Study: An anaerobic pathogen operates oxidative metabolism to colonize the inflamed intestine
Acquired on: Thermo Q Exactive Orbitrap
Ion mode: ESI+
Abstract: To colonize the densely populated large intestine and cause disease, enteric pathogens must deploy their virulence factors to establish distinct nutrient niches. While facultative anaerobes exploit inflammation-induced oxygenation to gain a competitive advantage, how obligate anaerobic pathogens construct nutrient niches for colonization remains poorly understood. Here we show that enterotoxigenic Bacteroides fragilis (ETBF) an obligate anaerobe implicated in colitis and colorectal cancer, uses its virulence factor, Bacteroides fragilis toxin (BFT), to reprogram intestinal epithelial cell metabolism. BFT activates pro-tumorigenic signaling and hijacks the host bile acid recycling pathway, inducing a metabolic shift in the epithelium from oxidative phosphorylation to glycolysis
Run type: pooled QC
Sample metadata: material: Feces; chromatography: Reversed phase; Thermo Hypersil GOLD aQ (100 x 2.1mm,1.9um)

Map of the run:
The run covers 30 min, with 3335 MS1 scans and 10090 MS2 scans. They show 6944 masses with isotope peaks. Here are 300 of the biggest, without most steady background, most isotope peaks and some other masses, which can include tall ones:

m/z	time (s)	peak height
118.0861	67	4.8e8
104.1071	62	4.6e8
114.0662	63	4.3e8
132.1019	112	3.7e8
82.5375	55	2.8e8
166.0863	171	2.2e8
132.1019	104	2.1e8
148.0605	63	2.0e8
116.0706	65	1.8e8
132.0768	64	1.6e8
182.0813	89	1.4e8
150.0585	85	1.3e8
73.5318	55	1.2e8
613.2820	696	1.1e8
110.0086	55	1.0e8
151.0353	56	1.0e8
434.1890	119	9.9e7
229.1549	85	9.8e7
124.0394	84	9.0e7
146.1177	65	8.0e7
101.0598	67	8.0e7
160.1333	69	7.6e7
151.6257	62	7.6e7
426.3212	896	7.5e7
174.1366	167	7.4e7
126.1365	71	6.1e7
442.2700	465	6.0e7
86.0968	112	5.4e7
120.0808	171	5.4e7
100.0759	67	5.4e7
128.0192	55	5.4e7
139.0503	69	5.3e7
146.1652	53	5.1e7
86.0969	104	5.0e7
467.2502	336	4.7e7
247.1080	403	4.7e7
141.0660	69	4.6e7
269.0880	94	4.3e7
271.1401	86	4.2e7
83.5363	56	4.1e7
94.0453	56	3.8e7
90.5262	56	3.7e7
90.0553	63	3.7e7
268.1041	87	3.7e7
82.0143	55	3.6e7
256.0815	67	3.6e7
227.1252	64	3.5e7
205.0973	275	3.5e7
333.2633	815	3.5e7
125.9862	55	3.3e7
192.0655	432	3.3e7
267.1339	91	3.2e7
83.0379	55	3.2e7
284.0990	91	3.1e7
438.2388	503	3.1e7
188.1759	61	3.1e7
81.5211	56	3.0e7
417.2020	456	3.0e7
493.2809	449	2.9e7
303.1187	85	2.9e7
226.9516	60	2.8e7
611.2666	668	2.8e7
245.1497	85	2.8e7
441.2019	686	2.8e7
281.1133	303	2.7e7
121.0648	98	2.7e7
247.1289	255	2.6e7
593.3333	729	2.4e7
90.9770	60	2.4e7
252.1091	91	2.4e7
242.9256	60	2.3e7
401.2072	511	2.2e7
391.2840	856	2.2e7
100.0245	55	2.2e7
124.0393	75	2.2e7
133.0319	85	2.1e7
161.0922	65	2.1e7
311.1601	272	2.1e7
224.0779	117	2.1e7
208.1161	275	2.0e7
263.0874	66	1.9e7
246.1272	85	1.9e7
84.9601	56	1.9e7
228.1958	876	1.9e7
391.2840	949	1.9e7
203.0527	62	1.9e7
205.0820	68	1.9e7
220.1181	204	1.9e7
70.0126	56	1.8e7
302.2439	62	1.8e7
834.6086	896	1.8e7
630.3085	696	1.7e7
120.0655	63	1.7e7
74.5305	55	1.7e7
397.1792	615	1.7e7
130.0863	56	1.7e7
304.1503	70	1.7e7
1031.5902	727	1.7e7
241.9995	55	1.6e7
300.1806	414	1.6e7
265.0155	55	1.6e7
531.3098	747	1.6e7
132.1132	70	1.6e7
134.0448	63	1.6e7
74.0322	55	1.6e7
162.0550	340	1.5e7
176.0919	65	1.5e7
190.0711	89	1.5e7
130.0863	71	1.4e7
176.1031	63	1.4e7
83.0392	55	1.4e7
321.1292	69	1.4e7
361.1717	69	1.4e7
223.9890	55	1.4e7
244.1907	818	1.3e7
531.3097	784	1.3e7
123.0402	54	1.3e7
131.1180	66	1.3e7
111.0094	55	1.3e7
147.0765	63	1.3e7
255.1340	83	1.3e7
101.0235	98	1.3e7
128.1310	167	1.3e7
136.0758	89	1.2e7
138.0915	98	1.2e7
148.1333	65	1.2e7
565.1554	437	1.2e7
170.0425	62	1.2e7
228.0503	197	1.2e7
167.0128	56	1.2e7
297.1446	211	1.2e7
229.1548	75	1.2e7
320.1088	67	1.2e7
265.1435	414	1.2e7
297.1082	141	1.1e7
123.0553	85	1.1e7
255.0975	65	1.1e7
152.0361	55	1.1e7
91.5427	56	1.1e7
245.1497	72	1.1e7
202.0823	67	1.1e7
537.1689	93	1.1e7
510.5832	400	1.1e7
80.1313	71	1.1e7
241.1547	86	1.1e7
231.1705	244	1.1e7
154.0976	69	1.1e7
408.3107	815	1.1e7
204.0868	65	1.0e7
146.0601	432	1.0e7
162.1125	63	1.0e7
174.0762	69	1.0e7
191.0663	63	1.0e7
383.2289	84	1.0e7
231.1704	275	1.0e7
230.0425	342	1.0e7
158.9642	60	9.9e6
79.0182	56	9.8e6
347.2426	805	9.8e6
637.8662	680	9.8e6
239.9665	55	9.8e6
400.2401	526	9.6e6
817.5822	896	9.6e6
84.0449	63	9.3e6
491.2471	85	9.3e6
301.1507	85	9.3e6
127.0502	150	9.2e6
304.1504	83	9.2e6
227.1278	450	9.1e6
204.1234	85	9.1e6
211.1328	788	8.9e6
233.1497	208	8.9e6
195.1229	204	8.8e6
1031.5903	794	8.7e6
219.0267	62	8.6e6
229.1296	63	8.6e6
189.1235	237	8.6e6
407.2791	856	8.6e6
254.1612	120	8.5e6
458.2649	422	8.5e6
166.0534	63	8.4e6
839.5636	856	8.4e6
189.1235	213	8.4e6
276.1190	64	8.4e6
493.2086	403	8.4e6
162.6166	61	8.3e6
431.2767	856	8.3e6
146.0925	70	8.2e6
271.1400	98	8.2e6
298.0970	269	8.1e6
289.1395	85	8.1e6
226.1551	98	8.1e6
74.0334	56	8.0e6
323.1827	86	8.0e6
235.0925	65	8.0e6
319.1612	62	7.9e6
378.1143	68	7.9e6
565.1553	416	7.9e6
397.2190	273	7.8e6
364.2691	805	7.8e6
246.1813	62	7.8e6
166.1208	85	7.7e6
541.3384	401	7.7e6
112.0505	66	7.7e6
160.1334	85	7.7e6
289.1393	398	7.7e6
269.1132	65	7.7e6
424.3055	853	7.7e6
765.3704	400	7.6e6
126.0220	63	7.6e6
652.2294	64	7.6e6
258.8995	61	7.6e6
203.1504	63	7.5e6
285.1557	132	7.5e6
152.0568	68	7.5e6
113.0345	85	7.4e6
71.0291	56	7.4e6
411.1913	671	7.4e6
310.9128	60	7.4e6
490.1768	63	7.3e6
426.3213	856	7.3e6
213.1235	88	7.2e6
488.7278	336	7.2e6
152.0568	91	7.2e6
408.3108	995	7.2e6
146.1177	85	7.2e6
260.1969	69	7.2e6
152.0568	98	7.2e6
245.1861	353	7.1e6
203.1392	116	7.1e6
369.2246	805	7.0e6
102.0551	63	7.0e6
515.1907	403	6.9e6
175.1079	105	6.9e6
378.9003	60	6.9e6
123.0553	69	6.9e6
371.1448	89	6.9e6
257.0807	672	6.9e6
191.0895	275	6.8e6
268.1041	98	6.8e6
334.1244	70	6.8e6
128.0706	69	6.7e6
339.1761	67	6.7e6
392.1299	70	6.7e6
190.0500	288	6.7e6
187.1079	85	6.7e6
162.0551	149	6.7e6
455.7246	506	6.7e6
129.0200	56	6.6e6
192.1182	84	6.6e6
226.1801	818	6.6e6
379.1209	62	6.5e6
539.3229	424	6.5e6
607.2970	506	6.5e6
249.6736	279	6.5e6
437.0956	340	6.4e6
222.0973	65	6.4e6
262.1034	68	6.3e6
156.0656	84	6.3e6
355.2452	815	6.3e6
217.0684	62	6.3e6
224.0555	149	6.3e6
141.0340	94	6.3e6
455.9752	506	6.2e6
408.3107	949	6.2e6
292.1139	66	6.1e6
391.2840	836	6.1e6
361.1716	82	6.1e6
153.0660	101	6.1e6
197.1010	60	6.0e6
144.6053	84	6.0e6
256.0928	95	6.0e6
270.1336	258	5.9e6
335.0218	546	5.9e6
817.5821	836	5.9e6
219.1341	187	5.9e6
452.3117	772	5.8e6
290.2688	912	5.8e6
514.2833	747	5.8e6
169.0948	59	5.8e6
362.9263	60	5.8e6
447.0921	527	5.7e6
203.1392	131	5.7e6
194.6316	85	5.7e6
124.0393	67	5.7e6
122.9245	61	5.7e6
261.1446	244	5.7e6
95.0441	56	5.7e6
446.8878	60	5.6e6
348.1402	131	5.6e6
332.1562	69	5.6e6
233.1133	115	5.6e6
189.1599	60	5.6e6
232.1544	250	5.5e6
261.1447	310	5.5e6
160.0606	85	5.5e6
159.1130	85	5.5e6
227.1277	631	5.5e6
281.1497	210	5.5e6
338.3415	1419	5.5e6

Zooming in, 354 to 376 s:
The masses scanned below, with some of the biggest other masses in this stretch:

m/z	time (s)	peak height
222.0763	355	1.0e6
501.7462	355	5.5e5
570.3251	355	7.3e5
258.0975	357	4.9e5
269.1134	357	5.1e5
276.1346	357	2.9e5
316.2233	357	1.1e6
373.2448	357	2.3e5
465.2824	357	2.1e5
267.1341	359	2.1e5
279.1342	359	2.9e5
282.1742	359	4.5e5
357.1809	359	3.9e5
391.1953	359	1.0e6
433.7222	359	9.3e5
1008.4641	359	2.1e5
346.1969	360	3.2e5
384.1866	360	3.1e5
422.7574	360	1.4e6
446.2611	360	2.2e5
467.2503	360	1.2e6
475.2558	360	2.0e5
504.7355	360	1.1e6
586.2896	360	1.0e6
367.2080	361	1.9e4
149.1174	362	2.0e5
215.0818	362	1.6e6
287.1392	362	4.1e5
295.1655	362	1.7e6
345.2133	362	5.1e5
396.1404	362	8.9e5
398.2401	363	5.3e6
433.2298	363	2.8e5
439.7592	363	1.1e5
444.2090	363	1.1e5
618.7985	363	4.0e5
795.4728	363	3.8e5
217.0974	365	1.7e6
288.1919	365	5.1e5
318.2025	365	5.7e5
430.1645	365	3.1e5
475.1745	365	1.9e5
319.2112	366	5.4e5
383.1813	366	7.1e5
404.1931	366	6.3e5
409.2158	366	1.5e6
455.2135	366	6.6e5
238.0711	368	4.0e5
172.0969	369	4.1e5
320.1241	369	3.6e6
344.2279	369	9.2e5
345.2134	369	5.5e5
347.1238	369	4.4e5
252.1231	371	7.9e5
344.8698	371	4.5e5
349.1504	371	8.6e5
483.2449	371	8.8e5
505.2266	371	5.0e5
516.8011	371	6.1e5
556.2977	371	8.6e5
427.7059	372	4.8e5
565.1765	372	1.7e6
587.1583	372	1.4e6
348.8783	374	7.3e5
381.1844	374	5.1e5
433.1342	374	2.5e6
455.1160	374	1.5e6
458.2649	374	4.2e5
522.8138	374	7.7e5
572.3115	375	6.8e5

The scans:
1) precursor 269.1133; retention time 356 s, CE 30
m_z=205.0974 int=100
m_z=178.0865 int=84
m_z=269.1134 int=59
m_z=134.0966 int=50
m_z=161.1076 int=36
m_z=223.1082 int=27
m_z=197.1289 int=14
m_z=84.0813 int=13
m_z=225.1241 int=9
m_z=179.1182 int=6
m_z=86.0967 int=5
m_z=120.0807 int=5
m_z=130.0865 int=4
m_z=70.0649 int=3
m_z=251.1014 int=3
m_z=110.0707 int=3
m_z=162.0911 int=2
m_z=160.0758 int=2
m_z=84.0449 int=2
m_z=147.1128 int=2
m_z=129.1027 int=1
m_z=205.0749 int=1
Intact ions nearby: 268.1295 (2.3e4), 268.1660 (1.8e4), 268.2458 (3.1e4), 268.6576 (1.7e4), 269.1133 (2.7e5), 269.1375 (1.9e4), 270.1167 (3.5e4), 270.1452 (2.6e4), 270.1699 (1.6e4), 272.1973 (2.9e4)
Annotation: Ion C12H17N2O5+, likely [M+H]+ of C12H16N2O5; structure open. (p = 0.98).
Peak assignments: 269.1134 = C12H17N2O5+ (precursor); 225.1241 = C11H17N2O3+ loss of CO2; 223.1082 = C11H15N2O3+ loss of CH2O2; 205.0974 = C11H13N2O2+ loss of CH2O2 + H2O; 197.1289 = C10H17N2O2+ loss of C2O3; 179.1182 = C10H15N2O+ loss of C2H2O4; 178.0865 = C10H12NO2+ loss of C2H5NO3; 161.1076 = C10H13N2+ loss of C2H4O5; 134.0966 = C9H12N+ loss of C3H5NO5; 120.0807 = C8H10N+ loss of C4H7NO5; 86.0967 = C5H12N+ loss of C7H5NO5; 84.0813 = C5H10N+ loss of C7H7NO5
Possible structures for C12H16N2O5 [M+H]+ (probability): NC(CCCCn1c(C=O)ccc1C(=O)O)C(=O)O (in silico) 0.18; something else 0.82

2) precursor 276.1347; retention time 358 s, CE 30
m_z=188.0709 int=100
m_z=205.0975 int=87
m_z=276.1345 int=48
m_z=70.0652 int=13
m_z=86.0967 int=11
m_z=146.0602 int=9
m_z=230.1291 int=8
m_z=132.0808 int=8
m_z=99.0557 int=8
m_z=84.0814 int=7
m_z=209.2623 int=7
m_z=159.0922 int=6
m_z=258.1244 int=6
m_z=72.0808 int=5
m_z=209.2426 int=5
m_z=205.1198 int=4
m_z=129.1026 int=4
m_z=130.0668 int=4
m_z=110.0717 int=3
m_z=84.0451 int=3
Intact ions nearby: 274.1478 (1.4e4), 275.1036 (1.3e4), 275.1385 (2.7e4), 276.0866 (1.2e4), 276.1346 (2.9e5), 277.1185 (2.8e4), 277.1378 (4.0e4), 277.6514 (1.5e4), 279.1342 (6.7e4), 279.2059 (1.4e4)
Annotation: [M+H]+ of C14H17N3O3; probably Alanyl-tryptophan, CC(N)C(=O)NC(Cc1c[nH]c2ccccc12)C(=O)O or a near isomer. (p = 0.72).
Peak assignments: 276.1345 = C14H18N3O3+ (precursor); 258.1244 = C14H16N3O2+ loss of H2O; 230.1291 = C13H16N3O+ loss of CH2O2; 205.0975 = C11H13N2O2+ loss of C3H5NO; 188.0709 = C11H10NO2+ loss of C3H8N2O; 159.0922 = C10H11N2+ loss of C4H7NO3; 146.0602 = C9H8NO+ loss of C5H10N2O2; 132.0808 = C9H10N+ loss of C5H8N2O3; 129.1026 = C6H13N2O+ loss of C8H5NO2; 99.0557 = C4H7N2O+ loss of C10H11NO2; 86.0967 = C5H12N+ loss of C9H6N2O3; 84.0814 = C5H10N+ loss of C9H8N2O3; 72.0808 = C4H10N+; 70.0652 = C4H8N+

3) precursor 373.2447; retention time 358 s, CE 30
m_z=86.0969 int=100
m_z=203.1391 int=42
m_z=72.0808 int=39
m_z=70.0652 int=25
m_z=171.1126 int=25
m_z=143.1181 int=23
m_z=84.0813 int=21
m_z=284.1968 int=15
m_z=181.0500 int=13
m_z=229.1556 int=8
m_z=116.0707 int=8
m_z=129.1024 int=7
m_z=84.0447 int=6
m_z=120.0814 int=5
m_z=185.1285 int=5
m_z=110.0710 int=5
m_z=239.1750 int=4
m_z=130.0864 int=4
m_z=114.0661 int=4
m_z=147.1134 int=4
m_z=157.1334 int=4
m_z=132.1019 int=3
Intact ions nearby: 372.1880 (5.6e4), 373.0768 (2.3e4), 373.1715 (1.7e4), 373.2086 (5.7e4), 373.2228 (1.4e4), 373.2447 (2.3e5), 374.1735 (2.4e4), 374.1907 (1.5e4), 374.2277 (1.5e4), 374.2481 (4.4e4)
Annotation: Ion C17H33N4O5+, likely [M+H]+ of C17H32N4O5; structure open. (p = 0.94).
Peak assignments: 284.1968 = C14H26N3O3+ loss of C3H7NO2; 239.1750 = C13H23N2O2+ loss of C4H10N2O3; 229.1556 = C11H21N2O3+ loss of C6H12N2O2; 203.1391 = C9H19N2O3+ loss of C8H14N2O2; 185.1285 = C9H17N2O2+ loss of C8H16N2O3; 181.0500 = C9H9O4+; 171.1126 = C8H15N2O2+; 147.1134 = C6H15N2O2+; 143.1181 = C7H15N2O+; 130.0864 = C6H12NO2+; 129.1024 = C6H13N2O+; 120.0814 = C8H10N+; 116.0707 = C5H10NO2+; 114.0661 = C4H8N3O+; 110.0710 = C5H8N3+; 86.0969 = C5H12N+; 84.0813 = C5H10N+; 84.0447 = C4H6NO+; 72.0808 = C4H10N+; 70.0652 = C4H8N+

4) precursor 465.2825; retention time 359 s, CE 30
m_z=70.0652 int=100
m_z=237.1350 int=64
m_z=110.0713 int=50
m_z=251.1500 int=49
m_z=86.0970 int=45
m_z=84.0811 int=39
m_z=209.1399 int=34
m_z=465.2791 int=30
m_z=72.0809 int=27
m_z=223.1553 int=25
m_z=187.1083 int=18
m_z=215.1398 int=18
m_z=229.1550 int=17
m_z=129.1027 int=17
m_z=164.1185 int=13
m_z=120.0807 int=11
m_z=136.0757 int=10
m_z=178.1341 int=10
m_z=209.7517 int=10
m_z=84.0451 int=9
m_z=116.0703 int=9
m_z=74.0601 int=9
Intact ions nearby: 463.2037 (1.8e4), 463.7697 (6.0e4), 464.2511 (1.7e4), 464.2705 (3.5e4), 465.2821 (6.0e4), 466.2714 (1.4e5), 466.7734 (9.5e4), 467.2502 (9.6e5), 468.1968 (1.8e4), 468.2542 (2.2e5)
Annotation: Ion C22H37N6O5+, likely [M+H]+ of C22H36N6O5; structure open. (p = 0.90). Class: Polypeptides. A better scan would help confirm this.
Peak assignments: 465.2791 = C22H37N6O5+ (precursor); 251.1500 = C12H19N4O2+; 237.1350 = C11H17N4O2+; 229.1550 = C11H21N2O3+; 223.1553 = C11H19N4O+; 215.1398 = C10H19N2O3+; 209.1399 = C10H17N4O+; 187.1083 = C8H15N2O3+; 178.1341 = C10H16N3+; 164.1185 = C9H14N3+; 136.0757 = C8H10NO+; 129.1027 = C6H13N2O+; 120.0807 = C8H10N+; 116.0703 = C5H10NO2+; 110.0713 = C5H8N3+; 86.0970 = C5H12N+; 84.0811 = C5H10N+; 84.0451 = C4H6NO+; 74.0601 = C3H8NO+; 72.0809 = C4H10N+; 70.0652 = C4H8N+
Possible structures for C22H36N6O5 [M+H]+ (probability): CC(C)CC(N)C(=O)NC(Cc1cnc[nH]1)C(=O)N1CCCC1C(=O)NC(C(=O)O)C(C)C (in silico) 0.10; CCC(C)C(N)C(=O)NC(Cc1cnc[nH]1)C(=O)N1CCCC1C(=O)NC(C(=O)O)C(C)C (in silico) 0.04; something else 0.86

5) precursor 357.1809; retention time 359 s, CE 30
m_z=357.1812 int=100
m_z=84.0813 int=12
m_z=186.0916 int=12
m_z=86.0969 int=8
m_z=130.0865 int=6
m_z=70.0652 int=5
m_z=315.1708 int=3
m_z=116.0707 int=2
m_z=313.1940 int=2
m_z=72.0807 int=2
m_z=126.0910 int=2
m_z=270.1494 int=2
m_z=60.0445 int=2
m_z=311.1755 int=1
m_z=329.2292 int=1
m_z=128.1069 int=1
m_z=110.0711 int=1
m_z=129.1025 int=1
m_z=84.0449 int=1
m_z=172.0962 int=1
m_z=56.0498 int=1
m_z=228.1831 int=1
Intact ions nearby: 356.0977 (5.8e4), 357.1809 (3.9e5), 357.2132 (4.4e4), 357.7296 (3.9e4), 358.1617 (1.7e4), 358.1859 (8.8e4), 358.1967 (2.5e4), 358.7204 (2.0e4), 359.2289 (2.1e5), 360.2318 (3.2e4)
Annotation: Tentative composition C20H25N2O4+. (p = 0.74).
Peak assignments: 357.1812 = C20H25N2O4+ (precursor); 315.1708 = C18H23N2O3+ loss of C2H2O; 311.1755 = C19H23N2O2+ loss of CH2O2; 270.1494 = C17H20NO2+ loss of C3H5NO2; 186.0916 = C12H12NO+ loss of C8H13NO3; 172.0962 = C8H14NO3+ loss of C12H11NO; 130.0865 = C6H12NO2+; 129.1025 = C6H13N2O+; 128.1069 = C7H14NO+; 126.0910 = C7H12NO+; 116.0707 = C5H10NO2+; 86.0969 = C5H12N+; 84.0813 = C5H10N+; 84.0449 = C4H6NO+; 72.0807 = C4H10N+; 70.0652 = C4H8N+; 60.0445 = C2H6NO+; 56.0498 = C3H6N+
Possible structures for C20H24N2O4 [M+H]+ (probability): Cc1coc2c(O)cc3c(c12)OC1(N2CCCCC2)C(=O)NCCCC31 0.11; something else 0.89

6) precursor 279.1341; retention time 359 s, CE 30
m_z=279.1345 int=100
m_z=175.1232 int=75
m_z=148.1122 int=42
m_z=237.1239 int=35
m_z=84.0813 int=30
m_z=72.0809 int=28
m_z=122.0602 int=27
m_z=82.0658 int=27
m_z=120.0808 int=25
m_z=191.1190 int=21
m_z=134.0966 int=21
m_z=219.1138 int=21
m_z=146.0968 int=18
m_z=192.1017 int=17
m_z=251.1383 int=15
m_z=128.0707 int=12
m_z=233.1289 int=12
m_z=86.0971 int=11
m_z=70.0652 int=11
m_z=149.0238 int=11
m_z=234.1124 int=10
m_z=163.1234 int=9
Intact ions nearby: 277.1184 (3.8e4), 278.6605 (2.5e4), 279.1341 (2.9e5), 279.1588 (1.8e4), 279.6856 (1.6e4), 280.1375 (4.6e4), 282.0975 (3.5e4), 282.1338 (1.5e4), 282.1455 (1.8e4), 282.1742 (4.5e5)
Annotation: Tentative composition C14H19N2O4+. (p = 0.52).
Peak assignments: 279.1345 = C14H19N2O4+ (precursor); 251.1383 = C13H19N2O3+ loss of CO; 237.1239 = C12H17N2O3+ loss of C2H2O; 234.1124 = C13H16NO3+ loss of CH3NO; 233.1289 = C13H17N2O2+ loss of CH2O2; 219.1138 = C12H15N2O2+ loss of C2H4O2; 192.1017 = C11H14NO2+ loss of C3H5NO2; 191.1190 = C11H15N2O+ loss of C3H4O3; 175.1232 = C11H15N2+ loss of C3H4O4; 163.1234 = C10H15N2+ loss of C4H4O4; 149.0238 = C8H5O3+ loss of C6H14N2O; 148.1122 = C10H14N+ loss of C4H5NO4; 146.0968 = C10H12N+ loss of C4H7NO4; 134.0966 = C9H12N+ loss of C5H7NO4; 128.0707 = C6H10NO2+ loss of C8H9NO2; 122.0602 = C7H8NO+ loss of C7H11NO3; 120.0808 = C8H10N+ loss of C6H9NO4; 86.0971 = C5H12N+ loss of C9H7NO4; 84.0813 = C5H10N+ loss of C9H9NO4; 82.0658 = C5H8N+ loss of C9H11NO4; 72.0809 = C4H10N+; 70.0652 = C4H8N+

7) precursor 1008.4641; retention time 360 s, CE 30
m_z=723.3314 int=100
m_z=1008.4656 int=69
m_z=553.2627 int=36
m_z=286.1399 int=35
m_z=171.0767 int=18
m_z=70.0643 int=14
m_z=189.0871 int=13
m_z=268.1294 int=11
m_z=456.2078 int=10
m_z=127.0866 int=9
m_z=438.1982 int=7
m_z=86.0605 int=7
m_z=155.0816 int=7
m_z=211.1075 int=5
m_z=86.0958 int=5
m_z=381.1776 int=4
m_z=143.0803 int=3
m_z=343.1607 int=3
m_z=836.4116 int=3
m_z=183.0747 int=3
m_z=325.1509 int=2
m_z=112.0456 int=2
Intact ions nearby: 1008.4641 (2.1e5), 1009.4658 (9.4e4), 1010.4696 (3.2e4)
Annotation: Small ions: 171.0767 C7H11N2O3+, 155.0816 C7H11N2O2+, 127.0866 C6H11N2O+, 86.0605 C4H8NO+.

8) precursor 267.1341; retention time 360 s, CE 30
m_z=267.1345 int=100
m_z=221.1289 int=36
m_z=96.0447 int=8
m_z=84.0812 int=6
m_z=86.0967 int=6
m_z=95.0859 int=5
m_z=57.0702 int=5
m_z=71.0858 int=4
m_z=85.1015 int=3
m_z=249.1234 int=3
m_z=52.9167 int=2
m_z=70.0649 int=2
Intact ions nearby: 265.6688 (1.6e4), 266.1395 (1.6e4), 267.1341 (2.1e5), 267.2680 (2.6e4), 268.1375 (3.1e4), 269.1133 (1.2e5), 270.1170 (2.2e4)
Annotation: The ion is C13H19N2O4+. (p = 0.98). Class: Carboxylic acids and derivatives.
Peak assignments: 267.1345 = C13H19N2O4+ (precursor); 249.1234 = C13H17N2O3+ loss of H2O; 221.1289 = C12H17N2O2+ loss of CH2O2; 96.0447 = C5H6NO+ loss of C8H13NO3; 95.0859 = C7H11+ loss of C6H8N2O4; 86.0967 = C5H12N+ loss of C8H7NO4; 85.1015 = C6H13+ loss of C7H6N2O4; 84.0812 = C5H10N+ loss of C8H9NO4; 71.0858 = C5H11+ loss of C8H8N2O4; 70.0649 = C4H8N+ loss of C9H11NO4; 57.0702 = C4H9+

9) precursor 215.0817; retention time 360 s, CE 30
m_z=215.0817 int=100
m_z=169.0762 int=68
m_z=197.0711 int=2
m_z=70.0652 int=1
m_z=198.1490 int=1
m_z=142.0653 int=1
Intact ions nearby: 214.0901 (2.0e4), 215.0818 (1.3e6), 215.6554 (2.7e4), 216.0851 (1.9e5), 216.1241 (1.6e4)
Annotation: Ion C12H11N2O2+, likely [M+H]+ of C12H10N2O2; structure open. (p = 0.86).
Peak assignments: 215.0817 = C12H11N2O2+ (precursor); 169.0762 = C11H9N2+ loss of CH2O2
Possible structures for C12H10N2O2 [M+H]+ (probability): 4,9-dihydro-3H-pyrido[3,4-b]indole-3-carboxylic acid, O=C(O)C1Cc2c([nH]c3ccccc23)C=N1 0.32; something else 0.68

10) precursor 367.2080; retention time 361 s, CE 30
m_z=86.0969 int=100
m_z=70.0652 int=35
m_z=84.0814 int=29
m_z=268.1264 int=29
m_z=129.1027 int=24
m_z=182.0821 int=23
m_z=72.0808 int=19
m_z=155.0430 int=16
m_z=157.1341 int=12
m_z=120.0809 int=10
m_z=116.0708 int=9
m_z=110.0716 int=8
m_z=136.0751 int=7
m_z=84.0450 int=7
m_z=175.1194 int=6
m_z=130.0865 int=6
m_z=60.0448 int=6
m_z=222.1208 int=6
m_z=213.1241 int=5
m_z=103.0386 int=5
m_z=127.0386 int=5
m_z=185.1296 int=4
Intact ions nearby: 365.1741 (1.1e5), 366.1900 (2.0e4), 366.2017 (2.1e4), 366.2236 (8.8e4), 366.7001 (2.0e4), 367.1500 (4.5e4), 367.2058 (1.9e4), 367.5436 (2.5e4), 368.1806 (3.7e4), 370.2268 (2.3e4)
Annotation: Small ions: 157.1341 C8H17N2O+, 130.0865 C6H12NO2+, 129.1027 C6H13N2O+, 120.0809 C8H10N+, 116.0708 C5H10NO2+, 110.0716 C5H8N3+, 86.0969 C5H12N+, 84.0814 C5H10N+, 84.0450 C4H6NO+, 72.0808 C4H10N+, 70.0652 C4H8N+, 60.0448 C2H6NO+. The spectrum may be mixed.

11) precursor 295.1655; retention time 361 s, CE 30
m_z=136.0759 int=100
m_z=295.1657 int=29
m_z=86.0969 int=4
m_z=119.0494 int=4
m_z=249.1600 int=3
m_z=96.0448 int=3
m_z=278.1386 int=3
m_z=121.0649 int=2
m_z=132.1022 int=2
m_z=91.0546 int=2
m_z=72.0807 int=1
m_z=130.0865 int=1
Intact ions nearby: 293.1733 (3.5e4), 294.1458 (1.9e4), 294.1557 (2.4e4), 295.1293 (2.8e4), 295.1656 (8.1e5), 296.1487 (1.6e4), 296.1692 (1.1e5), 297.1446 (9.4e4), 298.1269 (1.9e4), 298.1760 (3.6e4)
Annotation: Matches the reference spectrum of H-Tyr-Leu-OH. Formula C15H22N2O4, ion [M+H]+, structure CC(C)CC(NC(=O)C(N)Cc1ccc(O)cc1)C(=O)O. The spectrum does not separate it from H-Tyr-Ile-OH (CCC(C)C(NC(=O)C(N)Cc1ccc(O)cc1)C(=O)O). (Organic acids and derivatives / Carboxylic acids and derivatives).
Peak assignments: 295.1657 = C15H23N2O4+ (precursor); 278.1386 = C15H20NO4+ loss of NH3; 249.1600 = C14H21N2O2+ loss of CH2O2; 136.0759 = C8H10NO+ loss of C7H13NO3; 132.1022 = C6H14NO2+ loss of C9H9NO2; 130.0865 = C6H12NO2+ loss of C9H11NO2; 121.0649 = C8H9O+ loss of C7H14N2O3; 119.0494 = C8H7O+ loss of C7H16N2O3; 91.0546 = C7H7+; 86.0969 = C5H12N+

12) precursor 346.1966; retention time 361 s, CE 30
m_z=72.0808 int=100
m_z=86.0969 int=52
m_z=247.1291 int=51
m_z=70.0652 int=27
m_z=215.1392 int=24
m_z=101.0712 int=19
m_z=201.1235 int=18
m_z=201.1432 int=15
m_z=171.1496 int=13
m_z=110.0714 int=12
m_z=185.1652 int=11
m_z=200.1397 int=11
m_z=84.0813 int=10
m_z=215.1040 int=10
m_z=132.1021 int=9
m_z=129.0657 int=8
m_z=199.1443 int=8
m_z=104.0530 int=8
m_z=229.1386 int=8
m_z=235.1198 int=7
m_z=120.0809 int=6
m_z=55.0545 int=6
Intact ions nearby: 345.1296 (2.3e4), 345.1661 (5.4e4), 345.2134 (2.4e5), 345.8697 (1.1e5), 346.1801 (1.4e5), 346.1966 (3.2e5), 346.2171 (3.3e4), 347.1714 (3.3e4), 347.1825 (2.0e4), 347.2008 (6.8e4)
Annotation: Ion C15H28N3O6+, likely [M+H]+ of C15H27N3O6; structure open. A better scan would help confirm this. (p = 0.91).
Peak assignments: 247.1291 = C10H19N2O5+ loss of C5H9NO; 215.1392 = C10H19N2O3+ loss of C5H9NO3; 201.1235 = C9H17N2O3+ loss of C6H11NO3; 200.1397 = C9H18N3O2+ loss of C6H10O4; 199.1443 = C10H19N2O2+ loss of C5H9NO4; 185.1652 = C10H21N2O+ loss of C5H7NO5; 171.1496 = C9H19N2O+ loss of C6H9NO5; 132.1021 = C6H14NO2+; 129.0657 = C5H9N2O2+; 120.0809 = C8H10N+; 110.0714 = C5H8N3+; 101.0712 = C4H9N2O+; 86.0969 = C5H12N+; 84.0813 = C5H10N+; 72.0808 = C4H10N+; 70.0652 = C4H8N+; 55.0545 = C4H7+
Possible structures for C15H27N3O6 [M+H]+ (probability): Val-Asp-Ile, CCC(C)C(NC(=O)C(CC(=O)O)NC(=O)C(N)C(C)C)C(=O)O 0.06; Val-Asp-Leu, CC(C)CC(NC(=O)C(CC(=O)O)NC(=O)C(N)C(C)C)C(=O)O 0.06; something else 0.88

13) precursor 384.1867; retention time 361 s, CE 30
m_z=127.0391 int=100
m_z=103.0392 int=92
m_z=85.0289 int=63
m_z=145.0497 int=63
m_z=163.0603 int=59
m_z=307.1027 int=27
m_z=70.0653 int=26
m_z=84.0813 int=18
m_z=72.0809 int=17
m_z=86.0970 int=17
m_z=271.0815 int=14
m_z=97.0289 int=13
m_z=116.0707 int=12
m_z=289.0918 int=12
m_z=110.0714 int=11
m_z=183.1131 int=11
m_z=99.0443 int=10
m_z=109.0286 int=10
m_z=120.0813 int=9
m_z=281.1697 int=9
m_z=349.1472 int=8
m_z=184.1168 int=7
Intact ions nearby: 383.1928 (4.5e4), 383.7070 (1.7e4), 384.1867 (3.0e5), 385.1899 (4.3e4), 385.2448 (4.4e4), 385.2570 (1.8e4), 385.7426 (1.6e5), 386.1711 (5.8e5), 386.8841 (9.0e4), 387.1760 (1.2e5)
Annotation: The ion is C15H30NO10+. (p = 1.00). Class: Saccharolipids.
Peak assignments: 307.1027 = C12H19O9+; 289.0918 = C12H17O8+; 271.0815 = C12H15O7+; 163.0603 = C6H11O5+; 145.0497 = C6H9O4+; 127.0391 = C6H7O3+; 109.0286 = C6H5O2+; 103.0392 = C4H7O3+; 99.0443 = C5H7O2+; 97.0289 = C5H5O2+; 85.0289 = C4H5O2+

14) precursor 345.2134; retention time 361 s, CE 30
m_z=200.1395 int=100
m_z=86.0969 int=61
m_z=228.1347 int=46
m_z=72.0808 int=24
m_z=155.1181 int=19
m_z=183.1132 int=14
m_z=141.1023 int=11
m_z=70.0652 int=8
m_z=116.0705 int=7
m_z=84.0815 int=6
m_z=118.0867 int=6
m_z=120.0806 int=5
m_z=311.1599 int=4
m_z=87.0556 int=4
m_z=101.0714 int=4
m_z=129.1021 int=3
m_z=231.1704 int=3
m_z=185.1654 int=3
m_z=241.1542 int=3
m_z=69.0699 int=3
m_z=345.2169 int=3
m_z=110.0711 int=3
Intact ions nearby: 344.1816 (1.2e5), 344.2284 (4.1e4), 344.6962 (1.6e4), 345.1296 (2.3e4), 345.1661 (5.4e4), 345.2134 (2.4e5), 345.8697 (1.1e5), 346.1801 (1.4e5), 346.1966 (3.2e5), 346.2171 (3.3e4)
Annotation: Tentatively Asn-Ile-Val, CCC(C)C(NC(=O)C(N)CC(N)=O)C(=O)NC(C(=O)O)C(C)C or a related isomer (C15H28N4O5, [M+H]+). (p = 0.52).
Peak assignments: 345.2169 = C15H29N4O5+ (precursor); 228.1347 = C10H18N3O3+ loss of C5H11NO2; 200.1395 = C9H18N3O2+ loss of C6H11NO3; 183.1132 = C9H15N2O2+ loss of C6H14N2O3; 155.1181 = C8H15N2O+ loss of C7H14N2O4; 141.1023 = C7H13N2O+; 120.0806 = C8H10N+; 118.0867 = C5H12NO2+; 116.0705 = C5H10NO2+; 87.0556 = C3H7N2O+; 86.0969 = C5H12N+; 84.0815 = C5H10N+; 72.0808 = C4H10N+; 70.0652 = C4H8N+
Possible structures for C15H28N4O5 [M+H]+ (probability): Asn-Ile-Val, CCC(C)C(NC(=O)C(N)CC(N)=O)C(=O)NC(C(=O)O)C(C)C 0.29; Asn-Leu-Val, CC(C)CC(NC(=O)C(N)CC(N)=O)C(=O)NC(C(=O)O)C(C)C 0.07; something else 0.64

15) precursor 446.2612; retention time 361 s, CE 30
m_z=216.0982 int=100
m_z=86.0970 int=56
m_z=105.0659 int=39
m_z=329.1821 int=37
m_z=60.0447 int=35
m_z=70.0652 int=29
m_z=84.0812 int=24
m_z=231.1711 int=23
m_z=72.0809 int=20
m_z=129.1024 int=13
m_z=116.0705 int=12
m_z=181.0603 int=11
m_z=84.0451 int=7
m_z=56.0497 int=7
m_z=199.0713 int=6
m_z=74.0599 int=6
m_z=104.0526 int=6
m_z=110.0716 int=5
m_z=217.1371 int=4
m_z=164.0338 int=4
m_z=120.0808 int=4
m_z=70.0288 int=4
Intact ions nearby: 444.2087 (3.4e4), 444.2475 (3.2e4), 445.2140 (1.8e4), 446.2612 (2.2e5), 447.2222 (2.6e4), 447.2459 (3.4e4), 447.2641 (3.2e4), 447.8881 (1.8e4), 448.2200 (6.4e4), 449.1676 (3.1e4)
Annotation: Ion C19H36N5O7+, likely [M+H]+ of C19H35N5O7; structure open. (p = 0.97). Class: Carboxylic acids and derivatives.
Peak assignments: 329.1821 = C14H25N4O5+ loss of C5H11NO2; 231.1711 = C11H23N2O3+; 216.0982 = C8H14N3O4+; 199.0713 = C8H11N2O4+; 181.0603 = C8H9N2O3+; 164.0338 = C8H6NO3+; 129.1024 = C6H13N2O+; 120.0808 = C8H10N+; 116.0705 = C5H10NO2+; 110.0716 = C5H8N3+; 105.0659 = C3H9N2O2+; 86.0970 = C5H12N+; 84.0812 = C5H10N+; 84.0451 = C4H6NO+; 74.0599 = C3H8NO+; 72.0809 = C4H10N+; 70.0652 = C4H8N+; 70.0288 = C3H4NO+; 60.0447 = C2H6NO+; 56.0497 = C3H6N+
Possible structures for C19H35N5O7 [M+H]+ (probability): CC(C)CC(NC(=O)C(CCC(N)=O)NC(=O)C(N)CO)C(=O)NC(C(=O)O)C(C)C (in silico) 0.10; something else 0.90

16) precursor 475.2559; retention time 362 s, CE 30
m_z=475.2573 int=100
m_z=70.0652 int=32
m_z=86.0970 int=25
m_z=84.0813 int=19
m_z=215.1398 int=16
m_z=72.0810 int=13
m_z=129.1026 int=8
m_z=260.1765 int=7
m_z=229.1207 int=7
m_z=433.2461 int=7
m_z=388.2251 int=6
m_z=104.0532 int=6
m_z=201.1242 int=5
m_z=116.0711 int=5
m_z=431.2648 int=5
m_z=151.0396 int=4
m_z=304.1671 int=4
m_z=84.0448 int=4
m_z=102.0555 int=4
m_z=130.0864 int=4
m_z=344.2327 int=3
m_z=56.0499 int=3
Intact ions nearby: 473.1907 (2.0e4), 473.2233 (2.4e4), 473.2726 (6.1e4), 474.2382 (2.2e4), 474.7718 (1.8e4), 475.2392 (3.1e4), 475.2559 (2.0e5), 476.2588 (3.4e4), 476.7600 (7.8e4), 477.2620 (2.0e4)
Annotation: Mass differences fit C2H2O to 433.2461. Small ions: 130.0864 C6H12NO2+, 129.1026 C6H13N2O+, 116.0711 C5H10NO2+, 102.0555 C4H8NO2+, 86.0970 C5H12N+, 84.0813 C5H10N+, 84.0448 C4H6NO+, 72.0810 C4H10N+, 70.0652 C4H8N+, 56.0499 C3H6N+.

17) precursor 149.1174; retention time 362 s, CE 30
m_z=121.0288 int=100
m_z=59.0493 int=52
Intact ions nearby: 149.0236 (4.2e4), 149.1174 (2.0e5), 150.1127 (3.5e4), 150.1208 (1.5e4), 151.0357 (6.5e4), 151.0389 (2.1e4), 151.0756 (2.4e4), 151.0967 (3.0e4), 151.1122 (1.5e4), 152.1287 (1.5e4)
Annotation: Tentative composition C7H17O3+. A better scan would help confirm this.

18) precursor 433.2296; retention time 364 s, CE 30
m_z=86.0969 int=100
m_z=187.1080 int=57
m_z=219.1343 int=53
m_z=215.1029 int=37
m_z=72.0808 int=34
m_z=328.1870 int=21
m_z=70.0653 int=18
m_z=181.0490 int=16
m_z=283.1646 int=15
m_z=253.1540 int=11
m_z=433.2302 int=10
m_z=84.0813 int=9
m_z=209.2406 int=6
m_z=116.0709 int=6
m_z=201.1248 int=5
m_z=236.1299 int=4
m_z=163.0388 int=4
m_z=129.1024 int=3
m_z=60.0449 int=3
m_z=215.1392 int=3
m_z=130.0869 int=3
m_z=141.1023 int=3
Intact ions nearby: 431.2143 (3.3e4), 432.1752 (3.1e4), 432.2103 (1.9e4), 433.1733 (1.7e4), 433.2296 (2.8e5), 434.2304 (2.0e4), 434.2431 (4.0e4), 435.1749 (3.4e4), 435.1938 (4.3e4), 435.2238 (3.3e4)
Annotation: Ion C18H33N4O8+, likely [M+H]+ of C18H32N4O8; structure open. (p = 0.97). Class: Polypeptides.
Peak assignments: 433.2302 = C18H33N4O8+ (precursor); 328.1870 = C15H26N3O5+ loss of C3H7NO3; 283.1646 = C14H23N2O4+ loss of C4H10N2O4; 253.1540 = C13H21N2O3+ loss of C5H12N2O5; 219.1343 = C9H19N2O4+; 215.1029 = C9H15N2O4+; 187.1080 = C8H15N2O3+; 181.0490 = C9H9O4+; 116.0709 = C5H10NO2+; 86.0969 = C5H12N+; 84.0813 = C5H10N+; 72.0808 = C4H10N+; 70.0653 = C4H8N+
Possible structures for C18H32N4O8 [M+H]+ (probability): CCC(C)C(NC(=O)C(NC(=O)C(N)CC(=O)O)C(C)C)C(=O)NC(CO)C(=O)O (in silico) 0.06; CC(C)CC(NC(=O)C(NC(=O)C(N)CC(=O)O)C(C)C)C(=O)NC(CO)C(=O)O (in silico) 0.04; something else 0.90

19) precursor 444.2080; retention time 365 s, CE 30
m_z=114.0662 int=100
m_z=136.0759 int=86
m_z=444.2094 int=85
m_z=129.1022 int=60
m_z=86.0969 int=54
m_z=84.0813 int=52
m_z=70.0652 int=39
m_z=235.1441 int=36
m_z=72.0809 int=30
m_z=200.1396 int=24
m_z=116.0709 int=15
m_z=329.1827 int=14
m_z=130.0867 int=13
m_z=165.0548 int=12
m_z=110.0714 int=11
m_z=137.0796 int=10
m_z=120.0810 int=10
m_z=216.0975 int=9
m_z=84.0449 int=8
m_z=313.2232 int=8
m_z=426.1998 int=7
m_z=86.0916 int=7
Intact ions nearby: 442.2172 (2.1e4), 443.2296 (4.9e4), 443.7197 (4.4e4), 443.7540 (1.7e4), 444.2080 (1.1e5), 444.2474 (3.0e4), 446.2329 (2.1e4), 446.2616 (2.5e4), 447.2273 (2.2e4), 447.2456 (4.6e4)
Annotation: Tentative composition C17H34NO12+. The call may need more than this one scan. (p = 0.59).
Peak assignments: 444.2094 = C17H34NO12+ (precursor); 329.1827 = C16H27NO6+•; 165.0548 = C9H9O3+

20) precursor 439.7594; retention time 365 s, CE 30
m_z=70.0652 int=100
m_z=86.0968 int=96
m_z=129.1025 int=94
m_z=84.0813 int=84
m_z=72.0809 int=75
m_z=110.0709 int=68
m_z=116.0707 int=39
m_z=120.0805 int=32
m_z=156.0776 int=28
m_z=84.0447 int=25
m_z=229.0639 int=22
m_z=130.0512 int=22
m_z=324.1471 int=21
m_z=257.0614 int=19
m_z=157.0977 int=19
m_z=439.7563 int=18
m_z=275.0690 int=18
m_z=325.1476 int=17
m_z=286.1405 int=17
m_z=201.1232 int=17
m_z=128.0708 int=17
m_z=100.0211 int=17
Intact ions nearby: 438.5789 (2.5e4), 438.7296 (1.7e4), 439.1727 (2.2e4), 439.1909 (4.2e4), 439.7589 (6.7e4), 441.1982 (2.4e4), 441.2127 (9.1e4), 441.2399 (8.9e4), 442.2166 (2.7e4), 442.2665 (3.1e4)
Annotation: Small ions: 157.0977 C7H13N2O2+, 129.1025 C6H13N2O+, 128.0708 C6H10NO2+, 120.0805 C8H10N+, 116.0707 C5H10NO2+, 110.0709 C5H8N3+, 86.0968 C5H12N+, 84.0813 C5H10N+, 84.0447 C4H6NO+, 72.0809 C4H10N+, 70.0652 C4H8N+.

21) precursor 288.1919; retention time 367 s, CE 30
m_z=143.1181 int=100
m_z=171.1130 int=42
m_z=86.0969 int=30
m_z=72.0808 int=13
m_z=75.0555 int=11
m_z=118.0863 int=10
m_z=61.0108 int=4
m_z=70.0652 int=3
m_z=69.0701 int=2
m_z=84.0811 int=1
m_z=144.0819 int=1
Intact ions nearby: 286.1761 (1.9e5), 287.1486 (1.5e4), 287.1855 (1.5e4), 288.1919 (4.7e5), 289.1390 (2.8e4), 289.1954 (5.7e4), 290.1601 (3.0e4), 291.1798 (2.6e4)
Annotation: Ion C13H26N3O4+, likely [M+H]+ of C13H25N3O4; structure open. (p = 0.98).
Peak assignments: 171.1130 = C8H15N2O2+ loss of C5H11NO2; 143.1181 = C7H15N2O+ loss of C6H11NO3; 118.0863 = C5H12NO2+ loss of C8H14N2O2; 86.0969 = C5H12N+; 75.0555 = C2H7N2O+; 72.0808 = C4H10N+
Possible structures for C13H25N3O4 [M+H]+ (probability): Gly-Ile-Val, CCC(C)C(NC(=O)CN)C(=O)NC(C(=O)O)C(C)C 0.23; Gly-Leu-Val, CC(C)CC(NC(=O)CN)C(=O)NC(C(=O)O)C(C)C 0.07; something else 0.70

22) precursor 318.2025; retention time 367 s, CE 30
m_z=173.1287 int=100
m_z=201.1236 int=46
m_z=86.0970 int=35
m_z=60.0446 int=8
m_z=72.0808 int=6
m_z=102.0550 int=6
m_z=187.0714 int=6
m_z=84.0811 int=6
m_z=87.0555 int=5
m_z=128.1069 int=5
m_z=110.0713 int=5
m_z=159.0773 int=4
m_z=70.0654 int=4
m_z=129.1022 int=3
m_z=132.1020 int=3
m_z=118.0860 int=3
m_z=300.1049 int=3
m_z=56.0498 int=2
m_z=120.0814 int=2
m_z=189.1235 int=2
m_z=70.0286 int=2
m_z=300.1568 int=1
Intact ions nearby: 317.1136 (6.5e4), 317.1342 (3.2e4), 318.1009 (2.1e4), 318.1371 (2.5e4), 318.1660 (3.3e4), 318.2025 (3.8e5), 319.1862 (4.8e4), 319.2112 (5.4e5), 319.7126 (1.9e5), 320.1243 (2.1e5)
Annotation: Ion C14H28N3O5+, likely [M+H]+ of C14H27N3O5; structure open. (p = 0.97). Class: Carboxylic acids and derivatives.
Peak assignments: 201.1236 = C9H17N2O3+ loss of C5H11NO2; 187.0714 = C7H11N2O4+ loss of C7H17NO; 173.1287 = C8H17N2O2+ loss of C6H11NO3; 159.0773 = C6H11N2O3+ loss of C8H17NO2; 128.1069 = C7H14NO+ loss of C7H14N2O4; 110.0713 = C5H8N3+; 102.0550 = C4H8NO2+; 87.0555 = C3H7N2O+; 86.0970 = C5H12N+; 84.0811 = C5H10N+; 72.0808 = C4H10N+; 70.0654 = C4H8N+; 60.0446 = C2H6NO+
Possible structures for C14H27N3O5 [M+H]+ (probability): Ser-Ile-Val, CCC(C)C(NC(=O)C(N)CO)C(=O)NC(C(=O)O)C(C)C 0.35; Ser-Leu-Val, CC(C)CC(NC(=O)C(N)CO)C(=O)NC(C(=O)O)C(C)C 0.11; something else 0.54

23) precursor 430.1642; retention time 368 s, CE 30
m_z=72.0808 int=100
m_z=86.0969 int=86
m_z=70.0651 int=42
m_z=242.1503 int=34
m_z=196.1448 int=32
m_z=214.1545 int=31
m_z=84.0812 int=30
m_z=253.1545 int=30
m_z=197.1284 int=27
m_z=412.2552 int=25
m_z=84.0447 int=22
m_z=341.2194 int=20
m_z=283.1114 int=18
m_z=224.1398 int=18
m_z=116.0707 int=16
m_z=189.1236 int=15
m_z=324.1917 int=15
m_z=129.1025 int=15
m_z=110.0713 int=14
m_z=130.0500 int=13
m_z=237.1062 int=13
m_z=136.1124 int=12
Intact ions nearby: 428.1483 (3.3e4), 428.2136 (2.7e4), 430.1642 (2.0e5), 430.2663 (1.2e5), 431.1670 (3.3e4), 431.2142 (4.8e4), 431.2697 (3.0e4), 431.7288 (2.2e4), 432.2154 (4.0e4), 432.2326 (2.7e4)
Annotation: Small ions: 136.1124 C9H14N+, 130.0500 C5H8NO3+, 129.1025 C6H13N2O+, 116.0707 C5H10NO2+, 110.0713 C5H8N3+, 86.0969 C5H12N+, 84.0812 C5H10N+, 84.0447 C4H6NO+, 72.0808 C4H10N+, 70.0651 C4H8N+. Tentative formulas, best first: C18H28N3O7S+, score 0.49.

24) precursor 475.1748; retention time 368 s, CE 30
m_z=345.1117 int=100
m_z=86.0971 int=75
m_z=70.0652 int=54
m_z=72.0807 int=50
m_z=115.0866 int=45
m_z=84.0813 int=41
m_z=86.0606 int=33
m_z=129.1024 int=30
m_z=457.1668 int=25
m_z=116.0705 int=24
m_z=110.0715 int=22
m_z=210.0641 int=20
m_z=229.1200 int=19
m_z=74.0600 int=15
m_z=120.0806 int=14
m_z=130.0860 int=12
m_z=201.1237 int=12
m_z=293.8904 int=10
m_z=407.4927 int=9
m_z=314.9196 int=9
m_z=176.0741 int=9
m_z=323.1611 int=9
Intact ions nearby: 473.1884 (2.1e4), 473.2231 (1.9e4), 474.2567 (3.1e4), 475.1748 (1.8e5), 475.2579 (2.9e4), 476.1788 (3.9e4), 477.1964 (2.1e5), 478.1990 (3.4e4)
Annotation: Small ions: 130.0860 C6H12NO2+, 129.1024 C6H13N2O+, 120.0806 C8H10N+, 116.0705 C5H10NO2+, 115.0866 C5H11N2O+, 110.0715 C5H8N3+, 86.0971 C5H12N+, 86.0606 C4H8NO+, 84.0813 C5H10N+, 74.0600 C3H8NO+, 72.0807 C4H10N+, 70.0652 C4H8N+.

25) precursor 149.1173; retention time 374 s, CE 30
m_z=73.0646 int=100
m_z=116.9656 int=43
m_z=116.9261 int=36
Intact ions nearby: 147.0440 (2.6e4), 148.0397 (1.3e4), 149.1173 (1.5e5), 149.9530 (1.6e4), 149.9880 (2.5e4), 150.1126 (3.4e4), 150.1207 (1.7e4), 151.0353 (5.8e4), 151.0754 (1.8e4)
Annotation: The ion is C7H17O3+. (p = 0.99). Class: Organooxygen compounds.
Peak assignments: 73.0646 = C4H9O+ loss of C3H8O2

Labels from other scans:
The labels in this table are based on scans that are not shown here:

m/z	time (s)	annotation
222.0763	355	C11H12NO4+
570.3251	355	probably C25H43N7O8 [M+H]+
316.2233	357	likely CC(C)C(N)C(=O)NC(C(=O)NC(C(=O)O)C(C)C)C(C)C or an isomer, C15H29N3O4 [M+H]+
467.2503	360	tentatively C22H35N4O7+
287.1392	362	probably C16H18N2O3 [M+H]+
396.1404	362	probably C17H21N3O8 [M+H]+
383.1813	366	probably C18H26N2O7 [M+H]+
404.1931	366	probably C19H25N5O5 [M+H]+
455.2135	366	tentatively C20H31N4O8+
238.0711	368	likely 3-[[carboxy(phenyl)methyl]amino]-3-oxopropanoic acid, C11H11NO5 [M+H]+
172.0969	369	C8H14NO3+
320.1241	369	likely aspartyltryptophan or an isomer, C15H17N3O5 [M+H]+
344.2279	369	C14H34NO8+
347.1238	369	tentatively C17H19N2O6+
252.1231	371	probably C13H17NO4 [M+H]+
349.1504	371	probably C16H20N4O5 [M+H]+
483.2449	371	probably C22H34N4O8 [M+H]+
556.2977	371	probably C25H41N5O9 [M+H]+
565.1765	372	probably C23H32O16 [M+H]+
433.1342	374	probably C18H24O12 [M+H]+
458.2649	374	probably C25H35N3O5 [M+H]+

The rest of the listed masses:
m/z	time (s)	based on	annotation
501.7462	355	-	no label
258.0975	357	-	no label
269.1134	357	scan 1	probably C12H16N2O5 [M+H]+
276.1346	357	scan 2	likely Alanyl-tryptophan or an isomer, C14H17N3O3 [M+H]+
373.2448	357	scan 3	probably C17H32N4O5 [M+H]+
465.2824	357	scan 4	probably C22H36N6O5 [M+H]+
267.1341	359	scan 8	C13H19N2O4+
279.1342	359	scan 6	tentatively C14H19N2O4+
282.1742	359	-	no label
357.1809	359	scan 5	tentatively C20H25N2O4+
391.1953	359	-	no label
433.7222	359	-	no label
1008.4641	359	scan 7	no label
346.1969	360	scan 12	probably C15H27N3O6 [M+H]+
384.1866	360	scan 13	C15H30NO10+
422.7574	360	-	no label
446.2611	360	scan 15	probably C19H35N5O7 [M+H]+
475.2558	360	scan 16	no label
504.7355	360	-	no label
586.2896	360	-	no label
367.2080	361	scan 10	no label
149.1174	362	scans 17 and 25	tentatively C7H17O3+
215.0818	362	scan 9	probably C12H10N2O2 [M+H]+
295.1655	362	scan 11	putatively H-Tyr-Leu-OH or an isomer, C15H22N2O4 [M+H]+
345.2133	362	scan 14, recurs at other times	tentatively Asn-Ile-Val or an isomer, C15H28N4O5 [M+H]+ (perhaps background, or a peak's tail)
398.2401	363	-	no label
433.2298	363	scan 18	probably C18H32N4O8 [M+H]+
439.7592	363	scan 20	no label
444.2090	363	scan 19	tentatively C17H34NO12+
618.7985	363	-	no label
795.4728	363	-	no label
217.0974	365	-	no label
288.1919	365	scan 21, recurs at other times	probably C13H25N3O4 [M+H]+ (perhaps background, or a peak's tail)
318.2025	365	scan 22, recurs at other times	probably C14H27N3O5 [M+H]+ (perhaps background, or a peak's tail)
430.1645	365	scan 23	no label
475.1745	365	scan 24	no label
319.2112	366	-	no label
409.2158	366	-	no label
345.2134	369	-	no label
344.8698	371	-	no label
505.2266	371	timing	probably [M+Na]+ of the molecule that gives 483.2449 (C22H34N4O8)
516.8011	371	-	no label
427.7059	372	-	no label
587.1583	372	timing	probably [M+Na]+ of the molecule that gives 565.1765 (C23H32O16)
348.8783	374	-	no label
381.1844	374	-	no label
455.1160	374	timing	probably [M+Na]+ of the molecule that gives 433.1342 (C18H24O12)
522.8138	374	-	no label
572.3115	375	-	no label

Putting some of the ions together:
- At 371 s, 2 masses probably come from one molecule, C22H34N4O8: 483.2449 [M+H]+ and 505.2266 [M+Na]+.
- At 372 s, 2 masses probably come from one molecule, C23H32O16: 565.1765 [M+H]+ and 587.1583 [M+Na]+.
- At 374 s, 2 masses probably come from one molecule, C18H24O12: 433.1342 [M+H]+ and 455.1160 [M+Na]+.